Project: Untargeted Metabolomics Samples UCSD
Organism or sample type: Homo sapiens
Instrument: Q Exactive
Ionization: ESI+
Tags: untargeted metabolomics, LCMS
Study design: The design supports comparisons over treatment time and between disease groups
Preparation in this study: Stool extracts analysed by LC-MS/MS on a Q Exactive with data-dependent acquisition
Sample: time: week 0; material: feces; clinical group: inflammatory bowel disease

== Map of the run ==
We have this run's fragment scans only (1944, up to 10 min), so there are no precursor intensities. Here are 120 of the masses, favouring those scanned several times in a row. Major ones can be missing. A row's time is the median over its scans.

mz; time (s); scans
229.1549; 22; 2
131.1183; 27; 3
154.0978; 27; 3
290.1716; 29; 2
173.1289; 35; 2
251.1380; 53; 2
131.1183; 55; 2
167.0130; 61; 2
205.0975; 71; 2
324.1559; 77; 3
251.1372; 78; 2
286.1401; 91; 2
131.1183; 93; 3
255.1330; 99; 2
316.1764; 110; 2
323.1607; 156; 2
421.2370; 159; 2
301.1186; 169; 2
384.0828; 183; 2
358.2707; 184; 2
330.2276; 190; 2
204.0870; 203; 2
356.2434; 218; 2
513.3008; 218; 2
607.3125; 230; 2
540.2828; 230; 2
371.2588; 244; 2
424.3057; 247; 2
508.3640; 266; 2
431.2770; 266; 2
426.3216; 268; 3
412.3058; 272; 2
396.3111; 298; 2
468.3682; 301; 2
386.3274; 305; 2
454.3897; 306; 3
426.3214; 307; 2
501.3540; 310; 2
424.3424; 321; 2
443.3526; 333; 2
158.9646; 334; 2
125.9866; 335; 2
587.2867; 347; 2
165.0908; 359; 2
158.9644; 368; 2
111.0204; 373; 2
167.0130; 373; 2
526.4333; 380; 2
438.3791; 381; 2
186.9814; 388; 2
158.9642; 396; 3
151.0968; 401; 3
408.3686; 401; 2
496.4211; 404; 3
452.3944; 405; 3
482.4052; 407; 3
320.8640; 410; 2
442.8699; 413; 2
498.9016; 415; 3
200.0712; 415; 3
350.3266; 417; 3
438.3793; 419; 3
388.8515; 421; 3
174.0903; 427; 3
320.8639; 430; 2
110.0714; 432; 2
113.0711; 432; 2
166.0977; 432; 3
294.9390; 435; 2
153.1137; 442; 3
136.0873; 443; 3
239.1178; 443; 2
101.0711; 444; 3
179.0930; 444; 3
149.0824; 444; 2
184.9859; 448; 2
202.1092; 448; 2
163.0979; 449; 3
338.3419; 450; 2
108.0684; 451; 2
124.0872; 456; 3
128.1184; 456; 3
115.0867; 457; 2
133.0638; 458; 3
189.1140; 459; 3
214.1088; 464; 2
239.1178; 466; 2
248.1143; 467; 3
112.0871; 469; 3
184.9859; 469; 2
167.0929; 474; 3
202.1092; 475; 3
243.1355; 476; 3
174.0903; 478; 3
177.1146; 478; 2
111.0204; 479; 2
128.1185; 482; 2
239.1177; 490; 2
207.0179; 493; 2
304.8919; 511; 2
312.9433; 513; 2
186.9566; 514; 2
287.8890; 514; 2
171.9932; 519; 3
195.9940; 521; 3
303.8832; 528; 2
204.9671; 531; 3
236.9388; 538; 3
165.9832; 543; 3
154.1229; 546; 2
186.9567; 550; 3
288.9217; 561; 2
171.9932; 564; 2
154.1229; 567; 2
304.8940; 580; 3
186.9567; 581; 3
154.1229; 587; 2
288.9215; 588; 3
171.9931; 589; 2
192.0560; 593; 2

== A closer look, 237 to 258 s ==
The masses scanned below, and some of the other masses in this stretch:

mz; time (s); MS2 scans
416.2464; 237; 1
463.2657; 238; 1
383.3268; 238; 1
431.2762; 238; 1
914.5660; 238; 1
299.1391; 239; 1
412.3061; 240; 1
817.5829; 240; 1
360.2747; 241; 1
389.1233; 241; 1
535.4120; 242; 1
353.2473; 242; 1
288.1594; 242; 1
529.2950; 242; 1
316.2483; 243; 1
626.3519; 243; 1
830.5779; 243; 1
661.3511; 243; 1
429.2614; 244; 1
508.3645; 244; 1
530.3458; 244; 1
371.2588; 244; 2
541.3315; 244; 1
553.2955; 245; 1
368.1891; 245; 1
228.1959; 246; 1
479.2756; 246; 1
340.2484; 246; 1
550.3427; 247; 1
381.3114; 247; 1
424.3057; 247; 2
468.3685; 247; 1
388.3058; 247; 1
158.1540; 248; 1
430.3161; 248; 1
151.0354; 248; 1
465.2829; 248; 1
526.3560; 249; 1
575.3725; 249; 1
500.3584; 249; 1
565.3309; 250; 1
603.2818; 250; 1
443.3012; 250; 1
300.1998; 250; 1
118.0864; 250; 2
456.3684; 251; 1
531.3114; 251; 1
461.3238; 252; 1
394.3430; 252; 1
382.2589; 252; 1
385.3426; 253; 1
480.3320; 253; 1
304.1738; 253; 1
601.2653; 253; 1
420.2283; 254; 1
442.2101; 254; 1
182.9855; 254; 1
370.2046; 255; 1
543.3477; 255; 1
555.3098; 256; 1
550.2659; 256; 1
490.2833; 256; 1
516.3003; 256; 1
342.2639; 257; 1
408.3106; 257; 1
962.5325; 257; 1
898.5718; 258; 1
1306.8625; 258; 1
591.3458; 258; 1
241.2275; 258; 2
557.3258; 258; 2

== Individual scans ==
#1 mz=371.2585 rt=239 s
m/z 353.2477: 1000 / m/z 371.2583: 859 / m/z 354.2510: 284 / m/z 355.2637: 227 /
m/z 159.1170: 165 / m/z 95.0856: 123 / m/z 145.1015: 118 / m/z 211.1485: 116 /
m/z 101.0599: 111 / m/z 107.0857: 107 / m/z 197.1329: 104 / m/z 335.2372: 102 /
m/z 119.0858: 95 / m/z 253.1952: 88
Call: Composition C24H35O3+; not identified further. Likely class: Steroids and steroid derivatives.
Peak formulas, by exact mass: m/z 95.0856 C7H11+; m/z 101.0599 C5H9O2+; m/z 107.0857 C8H11+; m/z 119.0858 C9H11+; m/z 145.1015 C11H13+; m/z 159.1170 C12H15+; m/z 197.1329 C15H17+; m/z 211.1485 C16H19+; m/z 253.1952 C19H25+; m/z 335.2372 C24H31O+; m/z 353.2477 C24H33O2+; m/z 371.2583 C24H35O3+ (precursor)

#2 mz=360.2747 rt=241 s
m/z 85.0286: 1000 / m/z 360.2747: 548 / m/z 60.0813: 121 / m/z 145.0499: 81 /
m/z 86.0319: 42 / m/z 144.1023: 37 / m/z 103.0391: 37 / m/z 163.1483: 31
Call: CAR 12:0;O, C19H37NO5, [M+H]+; acylcarnitine by its class-specific fragments.
Peak formulas, by exact mass: m/z 60.0813 C3H10N+; m/z 85.0286 C4H5O2+; m/z 145.0499 C6H9O4+; m/z 360.2747 C19H38NO5+ (precursor)

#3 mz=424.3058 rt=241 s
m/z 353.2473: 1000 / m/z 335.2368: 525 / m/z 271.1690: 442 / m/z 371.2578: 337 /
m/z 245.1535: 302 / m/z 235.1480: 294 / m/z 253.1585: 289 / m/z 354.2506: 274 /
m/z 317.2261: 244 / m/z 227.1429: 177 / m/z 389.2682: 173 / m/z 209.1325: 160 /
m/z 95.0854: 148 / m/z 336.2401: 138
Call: Tentatively 7-Ketodeoxycholic acid, CC(CCC(=O)O)C1CCC2C3C(=O)CC4CC(O)CCC4(C)C3CC(O)C12C (C24H38O5, [M+NH4]+). Likely class: Steroids and steroid derivatives.
Candidates for C24H38O5 [M+NH4]+, with the chance of each: 7-Ketodeoxycholic acid, CC(CCC(=O)O)C1CCC2C3C(=O)CC4CC(O)CCC4(C)C3CC(O)C12C, p=67%; none of these, p=33%
Peak formulas, by exact mass: m/z 95.0854 C7H11+; m/z 209.1325 C16H17+; m/z 227.1429 C16H19O+; m/z 335.2368 C24H31O+; m/z 353.2473 C24H33O2+; m/z 371.2578 C24H35O3+; m/z 389.2682 C24H37O4+

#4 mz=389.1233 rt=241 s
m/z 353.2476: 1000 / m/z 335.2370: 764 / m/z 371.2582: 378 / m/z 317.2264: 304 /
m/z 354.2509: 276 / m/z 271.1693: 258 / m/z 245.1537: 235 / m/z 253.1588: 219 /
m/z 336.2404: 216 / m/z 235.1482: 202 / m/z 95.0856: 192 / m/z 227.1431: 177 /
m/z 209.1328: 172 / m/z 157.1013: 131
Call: Composition C20H21O8+; not identified further. This scan alone may not settle the call. Some main peaks are unassigned, so the spectrum may be mixed.

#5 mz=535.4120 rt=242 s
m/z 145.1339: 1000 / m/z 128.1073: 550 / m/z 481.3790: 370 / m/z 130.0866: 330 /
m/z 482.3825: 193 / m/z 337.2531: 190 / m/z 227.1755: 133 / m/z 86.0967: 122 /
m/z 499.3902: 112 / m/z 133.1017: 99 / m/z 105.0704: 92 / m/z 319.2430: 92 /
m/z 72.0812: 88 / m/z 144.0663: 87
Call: Ion C31H55N2O5+, likely [M+H]+ of C31H54N2O5; structure open. Likely class: Steroids and steroid derivatives.
Peak formulas, by exact mass: m/z 72.0812 C4H10N+; m/z 86.0967 C5H12N+; m/z 105.0704 C8H9+; m/z 128.1073 C7H14NO+; m/z 130.0866 C6H12NO2+; m/z 133.1017 C10H13+; m/z 144.0663 C6H10NO3+; m/z 145.1339 C7H17N2O+; m/z 227.1755 C12H23N2O2+; m/z 481.3790 C31H49N2O2+; m/z 499.3902 C31H51N2O3+

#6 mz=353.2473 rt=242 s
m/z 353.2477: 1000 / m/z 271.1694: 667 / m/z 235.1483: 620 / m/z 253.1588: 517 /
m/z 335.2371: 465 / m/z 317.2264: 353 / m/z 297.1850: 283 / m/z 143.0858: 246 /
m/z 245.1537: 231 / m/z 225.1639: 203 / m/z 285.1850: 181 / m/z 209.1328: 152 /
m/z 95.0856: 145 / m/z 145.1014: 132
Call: Composition C24H33O2+; not identified further. Likely class: Steroids and steroid derivatives.
Peak formulas, by exact mass: m/z 95.0856 C7H11+; m/z 143.0858 C11H11+; m/z 145.1014 C11H13+; m/z 209.1328 C16H17+; m/z 225.1639 C17H21+; m/z 235.1483 C18H19+; m/z 245.1537 C16H21O2+; m/z 253.1588 C18H21O+; m/z 271.1694 C18H23O2+; m/z 285.1850 C19H25O2+; m/z 297.1850 C20H25O2+; m/z 317.2264 C24H29+; m/z 335.2371 C24H31O+; m/z 353.2477 C24H33O2+ (precursor)

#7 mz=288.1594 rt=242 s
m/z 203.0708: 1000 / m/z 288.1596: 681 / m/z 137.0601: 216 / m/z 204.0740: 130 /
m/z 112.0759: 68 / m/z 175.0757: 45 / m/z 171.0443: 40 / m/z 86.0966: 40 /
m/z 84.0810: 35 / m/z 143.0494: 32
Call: Composition C17H22NO3+; not identified further. Likely class: Phenols.
Peak formulas, by exact mass: m/z 86.0966 C5H12N+; m/z 112.0759 C6H10NO+; m/z 137.0601 C8H9O2+; m/z 171.0443 C11H7O2+; m/z 175.0757 C11H11O2+; m/z 203.0708 C12H11O3+; m/z 288.1596 C17H22NO3+ (precursor)

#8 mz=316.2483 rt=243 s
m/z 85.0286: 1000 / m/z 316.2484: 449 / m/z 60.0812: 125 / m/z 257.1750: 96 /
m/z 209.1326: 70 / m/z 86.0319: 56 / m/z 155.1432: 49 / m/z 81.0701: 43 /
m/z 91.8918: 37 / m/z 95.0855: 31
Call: CAR 10:0, C17H33NO4, [M+H]+; acylcarnitine by its class-specific fragments.
Peak formulas, by exact mass: m/z 60.0812 C3H10N+; m/z 81.0701 C6H9+; m/z 85.0286 C4H5O2+; m/z 155.1432 C10H19O+; m/z 257.1750 C14H25O4+; m/z 316.2484 C17H34NO4+ (precursor)

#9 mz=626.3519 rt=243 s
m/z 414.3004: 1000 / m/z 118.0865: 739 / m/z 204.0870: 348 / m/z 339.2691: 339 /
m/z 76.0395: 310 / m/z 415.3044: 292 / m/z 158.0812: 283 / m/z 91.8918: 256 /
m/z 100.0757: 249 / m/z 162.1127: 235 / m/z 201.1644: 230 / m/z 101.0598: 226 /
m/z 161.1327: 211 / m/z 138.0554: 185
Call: Fragments with one fitting formula: 162.1127 C7H16NO3+, 161.1327 C12H17+, 138.0554 C7H8NO2+, 118.0865 C5H12NO2+, 101.0598 C5H9O2+, 100.0757 C5H10NO+, 76.0395 C2H6NO2+. Tentative formulas, best first: C32H52NO11+, score 0.11.

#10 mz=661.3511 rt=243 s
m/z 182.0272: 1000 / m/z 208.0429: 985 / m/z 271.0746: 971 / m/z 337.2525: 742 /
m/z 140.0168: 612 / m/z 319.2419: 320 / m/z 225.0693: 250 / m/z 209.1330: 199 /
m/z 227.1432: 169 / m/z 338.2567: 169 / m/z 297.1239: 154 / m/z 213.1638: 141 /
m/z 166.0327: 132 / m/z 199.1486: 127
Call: Ion C35H53N2O8S+, likely [M+H]+ of C35H52N2O8S; structure open. Likely class: Steroids and steroid derivatives.
Candidates for C35H52N2O8S [M+H]+, with the chance of each: CC(=O)Nc1ccc(O)c(SCC(NC(=O)CCC(C)C2CCC3C4C(O)CC5CC(O)CCC5(C)C4CC(O)C23C)C(=O)O)c1 (in silico), p=22%; none of these, p=78%
Peak formulas, by exact mass: m/z 140.0168 C6H6NOS+; m/z 166.0327 C8H8NOS+; m/z 182.0272 C8H8NO2S+; m/z 199.1486 C15H19+; m/z 208.0429 C10H10NO2S+; m/z 213.1638 C16H21+; m/z 227.1432 C16H19O+; m/z 297.1239 C17H17N2O3+

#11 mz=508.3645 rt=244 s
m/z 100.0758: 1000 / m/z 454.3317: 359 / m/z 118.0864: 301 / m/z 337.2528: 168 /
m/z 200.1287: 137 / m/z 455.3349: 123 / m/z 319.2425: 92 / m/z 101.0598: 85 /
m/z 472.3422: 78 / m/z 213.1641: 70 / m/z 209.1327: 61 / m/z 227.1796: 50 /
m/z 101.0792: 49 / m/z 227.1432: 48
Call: Ion C29H50NO6+, likely [M+H]+ of C29H49NO6; structure open. Likely class: Steroids and steroid derivatives.
Peak formulas, by exact mass: m/z 100.0758 C5H10NO+; m/z 101.0598 C5H9O2+; m/z 118.0864 C5H12NO2+; m/z 200.1287 C10H18NO3+; m/z 209.1327 C16H17+; m/z 213.1641 C16H21+; m/z 227.1432 C16H19O+; m/z 227.1796 C17H23+; m/z 454.3317 C29H44NO3+; m/z 472.3422 C29H46NO4+

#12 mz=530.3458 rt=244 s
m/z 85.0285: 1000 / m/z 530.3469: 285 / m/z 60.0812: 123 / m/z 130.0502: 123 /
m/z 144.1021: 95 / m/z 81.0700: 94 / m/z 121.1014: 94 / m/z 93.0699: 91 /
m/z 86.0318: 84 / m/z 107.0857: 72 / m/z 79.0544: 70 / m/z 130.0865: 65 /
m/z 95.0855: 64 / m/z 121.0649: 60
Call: Comes out with scan 11, and together they fit one molecule, C29H49NO6, as [M+H]+ there and [M+Na]+ here. That would make the ion C29H49NNaO6+.
Peak formulas, by exact mass: m/z 60.0812 C3H10N+; m/z 79.0544 C6H7+; m/z 81.0700 C6H9+; m/z 85.0285 C4H5O2+; m/z 93.0699 C7H9+; m/z 95.0855 C7H11+; m/z 107.0857 C8H11+; m/z 121.0649 C8H9O+; m/z 121.1014 C9H13+; m/z 130.0502 C5H8NO3+; m/z 130.0865 C6H12NO2+; m/z 144.1021 C7H14NO2+; m/z 530.3469 C29H49NNaO6+ (precursor)

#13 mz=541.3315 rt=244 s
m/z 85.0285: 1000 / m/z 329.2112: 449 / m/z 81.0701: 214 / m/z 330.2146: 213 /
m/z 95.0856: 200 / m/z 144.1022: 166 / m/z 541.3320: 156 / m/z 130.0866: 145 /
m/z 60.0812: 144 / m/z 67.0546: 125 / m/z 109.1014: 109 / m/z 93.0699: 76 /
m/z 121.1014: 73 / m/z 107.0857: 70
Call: Fragments with one fitting formula: 144.1022 C7H14NO2+, 130.0866 C6H12NO2+, 121.1014 C9H13+, 109.1014 C8H13+, 107.0857 C8H11+, 95.0856 C7H11+, 93.0699 C7H9+, 85.0285 C4H5O2+, 81.0701 C6H9+, 67.0546 C5H7+, 60.0812 C3H10N+. Tentative formulas, best first: C28H49N2O6S+, score 0.50.

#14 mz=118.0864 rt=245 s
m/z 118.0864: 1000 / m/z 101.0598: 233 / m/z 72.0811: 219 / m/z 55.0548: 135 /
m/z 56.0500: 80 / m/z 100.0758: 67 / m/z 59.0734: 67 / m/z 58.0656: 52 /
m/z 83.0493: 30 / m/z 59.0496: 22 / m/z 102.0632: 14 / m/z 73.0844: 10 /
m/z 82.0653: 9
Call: Formula C5H11NO2, ion [M+H]+. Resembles 5-aminopentanoate (NCCCCC(=O)O) but not peak for peak; possibly an isomer. Could also be 3-Amino-2,2-dimethylpropanoic acid (CC(C)(CN)C(=O)O). (Organic acids and derivatives > Carboxylic acids and derivatives).
Peak formulas, by exact mass: m/z 55.0548 C4H7+; m/z 56.0500 C3H6N+; m/z 58.0656 C3H8N+; m/z 59.0496 C3H7O+; m/z 72.0811 C4H10N+; m/z 82.0653 C5H8N+; m/z 83.0493 C5H7O+; m/z 100.0758 C5H10NO+; m/z 101.0598 C5H9O2+; m/z 118.0864 C5H12NO2+ (precursor)

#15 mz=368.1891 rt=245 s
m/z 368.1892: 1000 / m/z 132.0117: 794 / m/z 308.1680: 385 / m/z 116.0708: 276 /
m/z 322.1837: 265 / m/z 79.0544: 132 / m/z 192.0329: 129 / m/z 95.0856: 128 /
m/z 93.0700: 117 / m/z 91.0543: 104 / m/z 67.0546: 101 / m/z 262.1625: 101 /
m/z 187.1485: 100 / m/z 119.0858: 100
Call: Ion C19H30NO4S+, likely [M+H]+ of C19H29NO4S; structure open.
Peak formulas, by exact mass: m/z 67.0546 C5H7+; m/z 79.0544 C6H7+; m/z 91.0543 C7H7+; m/z 93.0700 C7H9+; m/z 95.0856 C7H11+; m/z 116.0708 C5H10NO2+; m/z 119.0858 C9H11+; m/z 132.0117 C4H6NO2S+; m/z 187.1485 C14H19+; m/z 192.0329 C6H10NO4S+; m/z 262.1625 C16H24NS+; m/z 308.1680 C17H26NO2S+; m/z 322.1837 C18H28NO2S+; m/z 368.1892 C19H30NO4S+ (precursor)

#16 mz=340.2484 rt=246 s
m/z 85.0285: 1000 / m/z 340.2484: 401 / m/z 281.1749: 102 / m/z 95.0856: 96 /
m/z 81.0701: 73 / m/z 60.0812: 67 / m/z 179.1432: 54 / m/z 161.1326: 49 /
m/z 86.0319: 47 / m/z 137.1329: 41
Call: Lipid: CAR 12:2 (C19H33NO4, [M+H]+). Double-bond position and branching are not determined.
Peak formulas, by exact mass: m/z 60.0812 C3H10N+; m/z 81.0701 C6H9+; m/z 85.0285 C4H5O2+; m/z 95.0856 C7H11+; m/z 137.1329 C10H17+; m/z 161.1326 C12H17+; m/z 179.1432 C12H19O+; m/z 281.1749 C16H25O4+; m/z 340.2484 C19H34NO4+ (precursor)

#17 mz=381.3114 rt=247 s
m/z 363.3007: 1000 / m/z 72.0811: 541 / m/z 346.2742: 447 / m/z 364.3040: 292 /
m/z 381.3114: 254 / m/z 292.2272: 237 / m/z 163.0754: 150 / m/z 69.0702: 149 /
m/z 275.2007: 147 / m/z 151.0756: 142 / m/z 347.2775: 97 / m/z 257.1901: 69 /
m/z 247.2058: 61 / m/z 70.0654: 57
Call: Composition C22H41N2O3+; not identified further.
Peak formulas, by exact mass: m/z 69.0702 C5H9+; m/z 70.0654 C4H8N+; m/z 72.0811 C4H10N+; m/z 151.0756 C9H11O2+; m/z 163.0754 C10H11O2+; m/z 247.2058 C17H27O+; m/z 292.2272 C18H30NO2+; m/z 346.2742 C22H36NO2+; m/z 363.3007 C22H39N2O2+; m/z 381.3114 C22H41N2O3+ (precursor)

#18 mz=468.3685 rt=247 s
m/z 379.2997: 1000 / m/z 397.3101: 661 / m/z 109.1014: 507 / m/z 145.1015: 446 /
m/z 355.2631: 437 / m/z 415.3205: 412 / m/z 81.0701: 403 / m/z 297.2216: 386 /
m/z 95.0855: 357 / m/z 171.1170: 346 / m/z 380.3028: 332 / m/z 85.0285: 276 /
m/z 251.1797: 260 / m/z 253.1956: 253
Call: Ion C27H50NO5+, likely [M+NH4]+ of C27H46O5; structure open. Likely class: Steroids and steroid derivatives.
Peak formulas, by exact mass: m/z 81.0701 C6H9+; m/z 85.0285 C4H5O2+; m/z 95.0855 C7H11+; m/z 109.1014 C8H13+; m/z 145.1015 C11H13+; m/z 171.1170 C13H15+; m/z 251.1797 C19H23+; m/z 253.1956 C19H25+; m/z 355.2631 C24H35O2+; m/z 379.2997 C27H39O+; m/z 397.3101 C27H41O2+; m/z 415.3205 C27H43O3+

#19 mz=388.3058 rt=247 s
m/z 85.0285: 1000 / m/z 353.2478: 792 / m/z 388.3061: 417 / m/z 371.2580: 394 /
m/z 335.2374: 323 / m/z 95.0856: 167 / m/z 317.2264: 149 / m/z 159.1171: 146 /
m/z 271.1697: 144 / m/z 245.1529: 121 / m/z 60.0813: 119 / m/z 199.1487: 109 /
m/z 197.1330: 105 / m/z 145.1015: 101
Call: Level 3: CAR 14:0;O | C21H41NO5 | [M+H]+. Only the carbons, unsaturation and extra oxygens of the chain are known.
Peak formulas, by exact mass: m/z 60.0813 C3H10N+; m/z 85.0285 C4H5O2+; m/z 95.0856 C7H11+; m/z 145.1015 C11H13+; m/z 159.1171 C12H15+; m/z 197.1330 C15H17+; m/z 199.1487 C15H19+; m/z 388.3061 C21H42NO5+ (precursor)

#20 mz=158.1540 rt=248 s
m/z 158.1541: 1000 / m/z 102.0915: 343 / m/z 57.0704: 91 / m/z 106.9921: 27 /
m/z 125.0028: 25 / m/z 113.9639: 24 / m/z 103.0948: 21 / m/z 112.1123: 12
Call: Ion C9H20NO+, likely [M+H]+ of C9H19NO; structure open.
Peak formulas, by exact mass: m/z 57.0704 C4H9+; m/z 102.0915 C5H12NO+; m/z 158.1541 C9H20NO+ (precursor)

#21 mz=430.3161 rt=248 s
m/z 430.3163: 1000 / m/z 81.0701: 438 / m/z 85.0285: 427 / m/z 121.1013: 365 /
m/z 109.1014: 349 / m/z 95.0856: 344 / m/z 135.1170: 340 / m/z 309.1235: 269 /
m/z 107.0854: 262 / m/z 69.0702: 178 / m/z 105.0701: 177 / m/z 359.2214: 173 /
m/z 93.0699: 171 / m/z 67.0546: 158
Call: Level 3: CAR 16:1;O2 | C23H43NO6 | [M+H]+.
Peak formulas, by exact mass: m/z 67.0546 C5H7+; m/z 69.0702 C5H9+; m/z 81.0701 C6H9+; m/z 85.0285 C4H5O2+; m/z 93.0699 C7H9+; m/z 95.0856 C7H11+; m/z 105.0701 C8H9+; m/z 107.0854 C8H11+; m/z 109.1014 C8H13+; m/z 121.1013 C9H13+; m/z 135.1170 C10H15+; m/z 430.3163 C23H44NO6+ (precursor)

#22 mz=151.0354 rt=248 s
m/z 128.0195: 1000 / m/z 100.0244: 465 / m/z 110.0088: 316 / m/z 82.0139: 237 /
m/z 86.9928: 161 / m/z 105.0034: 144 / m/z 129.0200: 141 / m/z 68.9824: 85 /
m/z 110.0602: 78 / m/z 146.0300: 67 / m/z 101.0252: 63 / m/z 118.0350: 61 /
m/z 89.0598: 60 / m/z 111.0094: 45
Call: Reads as magnesium adduct ion (MgC5H7N2O2+).

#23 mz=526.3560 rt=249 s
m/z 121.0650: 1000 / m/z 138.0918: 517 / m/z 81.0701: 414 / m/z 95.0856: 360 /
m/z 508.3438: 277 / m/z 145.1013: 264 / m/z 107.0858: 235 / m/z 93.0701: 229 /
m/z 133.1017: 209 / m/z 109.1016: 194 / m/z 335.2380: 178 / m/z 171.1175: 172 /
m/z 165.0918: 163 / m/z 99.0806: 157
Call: Tentative composition C29H52NO5S+.
Peak formulas, by exact mass: m/z 81.0701 C6H9+; m/z 93.0701 C7H9+; m/z 95.0856 C7H11+; m/z 99.0806 C6H11O+; m/z 107.0858 C8H11+; m/z 109.1016 C8H13+; m/z 121.0650 C8H9O+; m/z 133.1017 C10H13+; m/z 138.0918 C8H12NO+; m/z 145.1013 C11H13+; m/z 165.0918 C10H13O2+; m/z 171.1175 C13H15+

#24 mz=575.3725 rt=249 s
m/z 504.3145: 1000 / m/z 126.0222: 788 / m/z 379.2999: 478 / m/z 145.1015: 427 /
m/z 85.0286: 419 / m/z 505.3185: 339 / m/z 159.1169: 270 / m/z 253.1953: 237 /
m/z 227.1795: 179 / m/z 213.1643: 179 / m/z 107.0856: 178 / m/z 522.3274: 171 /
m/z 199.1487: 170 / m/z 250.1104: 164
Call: Tentatively CC(CCCC(C)C1CCC2C3C(O)CC4CC(O)CCC4(C)C3CC(O)C12C)C(=O)NCCS(=O)(=O)O or a related isomer (C29H51NO7S, [M+NH4]+). Likely class: Steroids and steroid derivatives.
Candidates for C29H51NO7S [M+NH4]+, with the chance of each: CC(CCCC(C)C1CCC2C3C(O)CC4CC(O)CCC4(C)C3CC(O)C12C)C(=O)NCCS(=O)(=O)O, p=25%; none of these, p=75%
Peak formulas, by exact mass: m/z 85.0286 C4H5O2+; m/z 107.0856 C8H11+; m/z 126.0222 C2H8NO3S+; m/z 145.1015 C11H13+; m/z 159.1169 C12H15+; m/z 199.1487 C15H19+; m/z 213.1643 C16H21+; m/z 227.1795 C17H23+; m/z 253.1953 C19H25+; m/z 504.3145 C29H46NO4S+; m/z 522.3274 C29H48NO5S+

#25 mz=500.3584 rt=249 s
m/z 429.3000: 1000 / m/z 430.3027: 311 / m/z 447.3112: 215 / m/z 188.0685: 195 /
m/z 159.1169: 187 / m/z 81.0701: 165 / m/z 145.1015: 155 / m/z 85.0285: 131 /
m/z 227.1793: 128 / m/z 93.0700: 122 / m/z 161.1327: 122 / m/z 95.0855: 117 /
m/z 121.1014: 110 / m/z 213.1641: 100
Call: Ion C27H50NO7+, likely [M+NH4]+ of C27H46O7; structure open. Likely class: Steroids and steroid derivatives.
Peak formulas, by exact mass: m/z 81.0701 C6H9+; m/z 85.0285 C4H5O2+; m/z 93.0700 C7H9+; m/z 95.0855 C7H11+; m/z 121.1014 C9H13+; m/z 145.1015 C11H13+; m/z 159.1169 C12H15+; m/z 161.1327 C12H17+; m/z 213.1641 C16H21+; m/z 227.1793 C17H23+; m/z 429.3000 C27H41O4+; m/z 447.3112 C27H43O5+

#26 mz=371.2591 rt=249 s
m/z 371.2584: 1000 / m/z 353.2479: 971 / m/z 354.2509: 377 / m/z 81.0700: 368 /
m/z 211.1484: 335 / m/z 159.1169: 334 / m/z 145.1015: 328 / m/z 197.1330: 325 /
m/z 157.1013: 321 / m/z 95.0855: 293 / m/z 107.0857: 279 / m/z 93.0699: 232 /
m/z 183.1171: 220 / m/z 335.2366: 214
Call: Comes out with scan 3, and together they fit one molecule, C24H38O5, as [M+NH4]+ there and [M+H-2H2O]+ here. The ion is then C24H35O3+.
Peak formulas, by exact mass: m/z 81.0700 C6H9+; m/z 93.0699 C7H9+; m/z 95.0855 C7H11+; m/z 107.0857 C8H11+; m/z 145.1015 C11H13+; m/z 157.1013 C12H13+; m/z 159.1169 C12H15+; m/z 183.1171 C14H15+; m/z 197.1330 C15H17+; m/z 211.1484 C16H19+; m/z 335.2366 C24H31O+; m/z 353.2479 C24H33O2+; m/z 371.2584 C24H35O3+ (precursor)

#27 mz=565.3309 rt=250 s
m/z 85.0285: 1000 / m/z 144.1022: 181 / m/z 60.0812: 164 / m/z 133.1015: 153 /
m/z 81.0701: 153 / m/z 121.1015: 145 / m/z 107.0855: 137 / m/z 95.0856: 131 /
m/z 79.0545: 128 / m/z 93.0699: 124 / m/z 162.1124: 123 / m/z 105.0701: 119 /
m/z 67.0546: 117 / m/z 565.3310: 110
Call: Fragments with one fitting formula: 144.1022 C7H14NO2+, 133.1015 C10H13+, 121.1015 C9H13+, 107.0855 C8H11+, 105.0701 C8H9+, 95.0856 C7H11+, 93.0699 C7H9+, 85.0285 C4H5O2+, 81.0701 C6H9+, 79.0545 C6H7+, 67.0546 C5H7+, 60.0812 C3H10N+. Tentative formulas, best first: C30H49N2O6S+, score 0.08.

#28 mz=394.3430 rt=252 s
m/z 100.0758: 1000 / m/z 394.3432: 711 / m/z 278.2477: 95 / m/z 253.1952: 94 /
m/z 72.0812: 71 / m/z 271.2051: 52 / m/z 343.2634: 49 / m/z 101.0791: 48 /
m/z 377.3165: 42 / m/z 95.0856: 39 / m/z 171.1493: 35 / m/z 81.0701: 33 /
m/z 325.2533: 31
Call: Ion C23H44N3O2+, likely [M+H]+ of C23H43N3O2; structure open.
Candidates for C23H43N3O2 [M+H]+, with the chance of each: CCCCCC=CCC=CCCCC(=O)NCCCCNCCCNC(C)=O (in silico), p=15%; none of these, p=85%
Peak formulas, by exact mass: m/z 72.0812 C4H10N+; m/z 100.0758 C5H10NO+; m/z 278.2477 C18H32NO+; m/z 377.3165 C23H41N2O2+; m/z 394.3432 C23H44N3O2+ (precursor)

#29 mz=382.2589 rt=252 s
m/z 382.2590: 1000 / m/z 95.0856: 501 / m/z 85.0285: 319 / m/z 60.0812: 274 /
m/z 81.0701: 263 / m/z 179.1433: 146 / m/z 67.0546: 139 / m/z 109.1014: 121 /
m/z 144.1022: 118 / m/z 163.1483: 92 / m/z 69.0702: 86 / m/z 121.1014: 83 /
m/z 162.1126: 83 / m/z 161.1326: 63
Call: Level 3: CAR 14:3;O | C21H35NO5 | [M+H]+.
Peak formulas, by exact mass: m/z 60.0812 C3H10N+; m/z 67.0546 C5H7+; m/z 69.0702 C5H9+; m/z 81.0701 C6H9+; m/z 85.0285 C4H5O2+; m/z 95.0856 C7H11+; m/z 109.1014 C8H13+; m/z 121.1014 C9H13+; m/z 144.1022 C7H14NO2+; m/z 161.1326 C12H17+; m/z 162.1126 C7H16NO3+; m/z 163.1483 C12H19+; m/z 179.1433 C12H19O+; m/z 382.2590 C21H36NO5+ (precursor)

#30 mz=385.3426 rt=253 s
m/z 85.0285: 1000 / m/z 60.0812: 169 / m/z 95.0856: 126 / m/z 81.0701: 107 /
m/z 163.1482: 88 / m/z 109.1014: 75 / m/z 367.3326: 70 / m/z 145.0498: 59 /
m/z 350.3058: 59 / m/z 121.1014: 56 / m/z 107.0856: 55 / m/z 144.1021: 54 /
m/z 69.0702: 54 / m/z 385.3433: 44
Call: Ion C22H45N2O3+, likely [M+H]+ of C22H44N2O3; structure open. This scan alone may not settle the call.
Peak formulas, by exact mass: m/z 60.0812 C3H10N+; m/z 69.0702 C5H9+; m/z 81.0701 C6H9+; m/z 85.0285 C4H5O2+; m/z 95.0856 C7H11+; m/z 107.0856 C8H11+; m/z 109.1014 C8H13+; m/z 121.1014 C9H13+; m/z 144.1021 C7H14NO2+; m/z 163.1482 C12H19+; m/z 350.3058 C22H40NO2+; m/z 367.3326 C22H43N2O2+; m/z 385.3433 C22H45N2O3+ (precursor)

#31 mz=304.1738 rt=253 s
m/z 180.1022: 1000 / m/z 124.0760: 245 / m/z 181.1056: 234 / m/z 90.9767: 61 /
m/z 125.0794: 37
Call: Tentative composition C17H23N2O3+. What was isolated is the M+1 isotope of that ion.

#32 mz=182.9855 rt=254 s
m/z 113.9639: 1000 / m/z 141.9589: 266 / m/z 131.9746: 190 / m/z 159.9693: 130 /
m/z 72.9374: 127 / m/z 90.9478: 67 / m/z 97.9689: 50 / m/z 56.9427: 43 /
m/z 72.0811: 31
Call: Likely inorganic or metal-containing ion.

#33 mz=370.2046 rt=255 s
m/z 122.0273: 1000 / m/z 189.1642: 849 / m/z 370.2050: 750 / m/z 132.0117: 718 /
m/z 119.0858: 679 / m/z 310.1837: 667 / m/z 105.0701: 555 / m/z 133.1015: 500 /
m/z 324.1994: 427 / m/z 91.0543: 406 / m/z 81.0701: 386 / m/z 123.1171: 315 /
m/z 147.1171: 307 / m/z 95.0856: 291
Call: Ion C19H32NO4S+, likely [M+H]+ of C19H31NO4S; structure open. Likely class: Carboxylic acids and derivatives.
Peak formulas, by exact mass: m/z 81.0701 C6H9+; m/z 91.0543 C7H7+; m/z 95.0856 C7H11+; m/z 105.0701 C8H9+; m/z 119.0858 C9H11+; m/z 122.0273 C3H8NO2S+; m/z 123.1171 C9H15+; m/z 132.0117 C4H6NO2S+; m/z 133.1015 C10H13+; m/z 147.1171 C11H15+; m/z 189.1642 C14H21+; m/z 310.1837 C17H28NO2S+; m/z 324.1994 C18H30NO2S+; m/z 370.2050 C19H32NO4S+ (precursor)

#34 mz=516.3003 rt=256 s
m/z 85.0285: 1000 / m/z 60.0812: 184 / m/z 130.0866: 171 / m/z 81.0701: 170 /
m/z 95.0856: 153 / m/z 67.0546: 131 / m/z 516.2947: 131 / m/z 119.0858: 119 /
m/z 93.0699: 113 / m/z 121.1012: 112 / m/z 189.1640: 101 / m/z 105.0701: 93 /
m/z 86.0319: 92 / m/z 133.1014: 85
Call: Fragments with one fitting formula: 133.1014 C10H13+, 130.0866 C6H12NO2+, 121.1012 C9H13+, 119.0858 C9H11+, 105.0701 C8H9+, 95.0856 C7H11+, 93.0699 C7H9+, 85.0285 C4H5O2+, 81.0701 C6H9+, 67.0546 C5H7+, 60.0812 C3H10N+. Tentative formulas, best first: C26H46NO7S+, score 0.50.

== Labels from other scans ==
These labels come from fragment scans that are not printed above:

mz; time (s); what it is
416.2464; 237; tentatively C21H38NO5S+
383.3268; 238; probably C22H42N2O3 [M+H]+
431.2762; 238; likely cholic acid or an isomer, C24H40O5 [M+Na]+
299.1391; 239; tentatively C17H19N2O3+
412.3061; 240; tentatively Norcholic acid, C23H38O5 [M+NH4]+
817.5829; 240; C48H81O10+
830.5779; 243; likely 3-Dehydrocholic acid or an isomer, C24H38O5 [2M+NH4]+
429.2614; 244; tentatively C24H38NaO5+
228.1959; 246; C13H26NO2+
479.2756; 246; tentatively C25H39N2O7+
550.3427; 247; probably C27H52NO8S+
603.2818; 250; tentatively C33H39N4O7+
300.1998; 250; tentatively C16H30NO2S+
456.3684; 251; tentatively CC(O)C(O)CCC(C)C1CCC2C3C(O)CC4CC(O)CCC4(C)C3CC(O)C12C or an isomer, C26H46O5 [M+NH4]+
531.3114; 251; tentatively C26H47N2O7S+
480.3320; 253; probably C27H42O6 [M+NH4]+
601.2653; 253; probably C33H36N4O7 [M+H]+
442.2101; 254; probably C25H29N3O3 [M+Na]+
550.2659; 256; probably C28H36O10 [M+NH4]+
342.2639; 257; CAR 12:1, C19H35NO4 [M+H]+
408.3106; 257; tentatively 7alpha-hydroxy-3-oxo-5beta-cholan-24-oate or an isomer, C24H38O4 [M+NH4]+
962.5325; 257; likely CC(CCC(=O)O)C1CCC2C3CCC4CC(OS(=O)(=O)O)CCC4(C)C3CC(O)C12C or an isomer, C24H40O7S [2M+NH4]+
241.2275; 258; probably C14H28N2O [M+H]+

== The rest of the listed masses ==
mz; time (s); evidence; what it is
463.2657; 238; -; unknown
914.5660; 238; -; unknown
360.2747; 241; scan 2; CAR 12:0;O, C19H37NO5 [M+H]+
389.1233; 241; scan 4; probably C20H21O8+ (the spectrum may be mixed)
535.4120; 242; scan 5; probably C31H54N2O5 [M+H]+
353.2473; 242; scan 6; C24H33O2+
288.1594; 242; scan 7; C17H22NO3+
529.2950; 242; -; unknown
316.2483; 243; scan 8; CAR 10:0, C17H33NO4 [M+H]+
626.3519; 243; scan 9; unknown
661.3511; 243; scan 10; probably C35H52N2O8S [M+H]+
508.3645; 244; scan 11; probably C29H49NO6 [M+H]+
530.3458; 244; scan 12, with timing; probably [M+Na]+ of the molecule that gives 508.3645 (C29H49NO6)
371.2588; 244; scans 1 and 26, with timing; probably [M+H-2H2O]+ of the molecule that gives 830.5779 (likely 3-Dehydrocholic acid or an isomer)
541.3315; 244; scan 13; unknown
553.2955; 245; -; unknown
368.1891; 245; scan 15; probably C19H29NO4S [M+H]+
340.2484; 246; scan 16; CAR 12:2, C19H33NO4 [M+H]+
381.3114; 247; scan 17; C22H41N2O3+
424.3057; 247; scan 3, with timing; tentatively 7-Ketodeoxycholic acid, C24H38O5 [M+NH4]+, though it may just be [M+NH4]+ of the molecule that gives 830.5779 (likely 3-Dehydrocholic acid or an isomer)
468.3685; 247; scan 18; probably C27H46O5 [M+NH4]+
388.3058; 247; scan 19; CAR 14:0;O, C21H41NO5 [M+H]+
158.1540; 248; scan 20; probably C9H19NO [M+H]+
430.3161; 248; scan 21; CAR 16:1;O2, C23H43NO6 [M+H]+
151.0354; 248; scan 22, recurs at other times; probably a magnesium adduct ion (perhaps background, or a peak's tail)
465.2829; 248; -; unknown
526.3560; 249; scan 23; tentatively C29H52NO5S+
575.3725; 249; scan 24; tentatively CC(CCCC(C)C1CCC2C3C(O)CC4CC(O)CCC4(C)C3CC(O)C12C)C(=O)NCCS(=O)(=O)O or an isomer, C29H51NO7S [M+NH4]+
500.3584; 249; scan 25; probably C27H46O7 [M+NH4]+
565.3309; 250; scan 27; unknown
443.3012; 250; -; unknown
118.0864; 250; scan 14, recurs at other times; tentatively 5-aminopentanoate or an isomer, C5H11NO2 [M+H]+ (perhaps background, or a peak's tail)
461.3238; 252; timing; probably [M+Na]+ of the molecule that gives 456.3684 (C26H46O5)
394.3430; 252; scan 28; probably C23H43N3O2 [M+H]+
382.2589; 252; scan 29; CAR 14:3;O, C21H35NO5 [M+H]+
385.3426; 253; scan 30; probably C22H44N2O3 [M+H]+
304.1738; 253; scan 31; perhaps an isotope peak of C17H23N2O3+
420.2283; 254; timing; probably [M+H]+ of the molecule that gives 442.2101 (C25H29N3O3)
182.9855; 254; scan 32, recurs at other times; probably an inorganic or metal-containing ion (perhaps background, or a peak's tail)
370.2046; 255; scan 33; probably C19H31NO4S [M+H]+
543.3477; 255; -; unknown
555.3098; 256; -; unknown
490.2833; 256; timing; probably [M+NH4]+ of the molecule that gives 962.5325 (C24H40O7S)
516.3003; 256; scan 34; unknown
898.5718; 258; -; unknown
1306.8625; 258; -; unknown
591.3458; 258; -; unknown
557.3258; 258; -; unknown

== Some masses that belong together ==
- At 243 s, 2 masses probably come from one molecule, likely 3-Dehydrocholic acid or an isomer (C24H38O5): 830.5779 [2M+NH4]+ and 371.2588 [M+H-2H2O]+.
- At 244 s, 2 masses probably come from one molecule, C29H49NO6: 508.3645 [M+H]+ and 530.3458 [M+Na]+.
- At 251 s, 2 masses probably come from one molecule, tentatively CC(O)C(O)CCC(C)C1CCC2C3C(O)CC4CC(O)CCC4(C)C3CC(O)C12C or an isomer (C26H46O5): 456.3684 [M+NH4]+ and 461.3238 [M+Na]+.
- At 254 s, 2 masses probably come from one molecule, C25H29N3O3: 442.2101 [M+Na]+ and 420.2283 [M+H]+.
- At 257 s, 2 masses probably come from one molecule, likely CC(CCC(=O)O)C1CCC2C3CCC4CC(OS(=O)(=O)O)CCC4(C)C3CC(O)C12C or an isomer (C24H40O7S): 962.5325 [2M+NH4]+ and 490.2833 [M+NH4]+.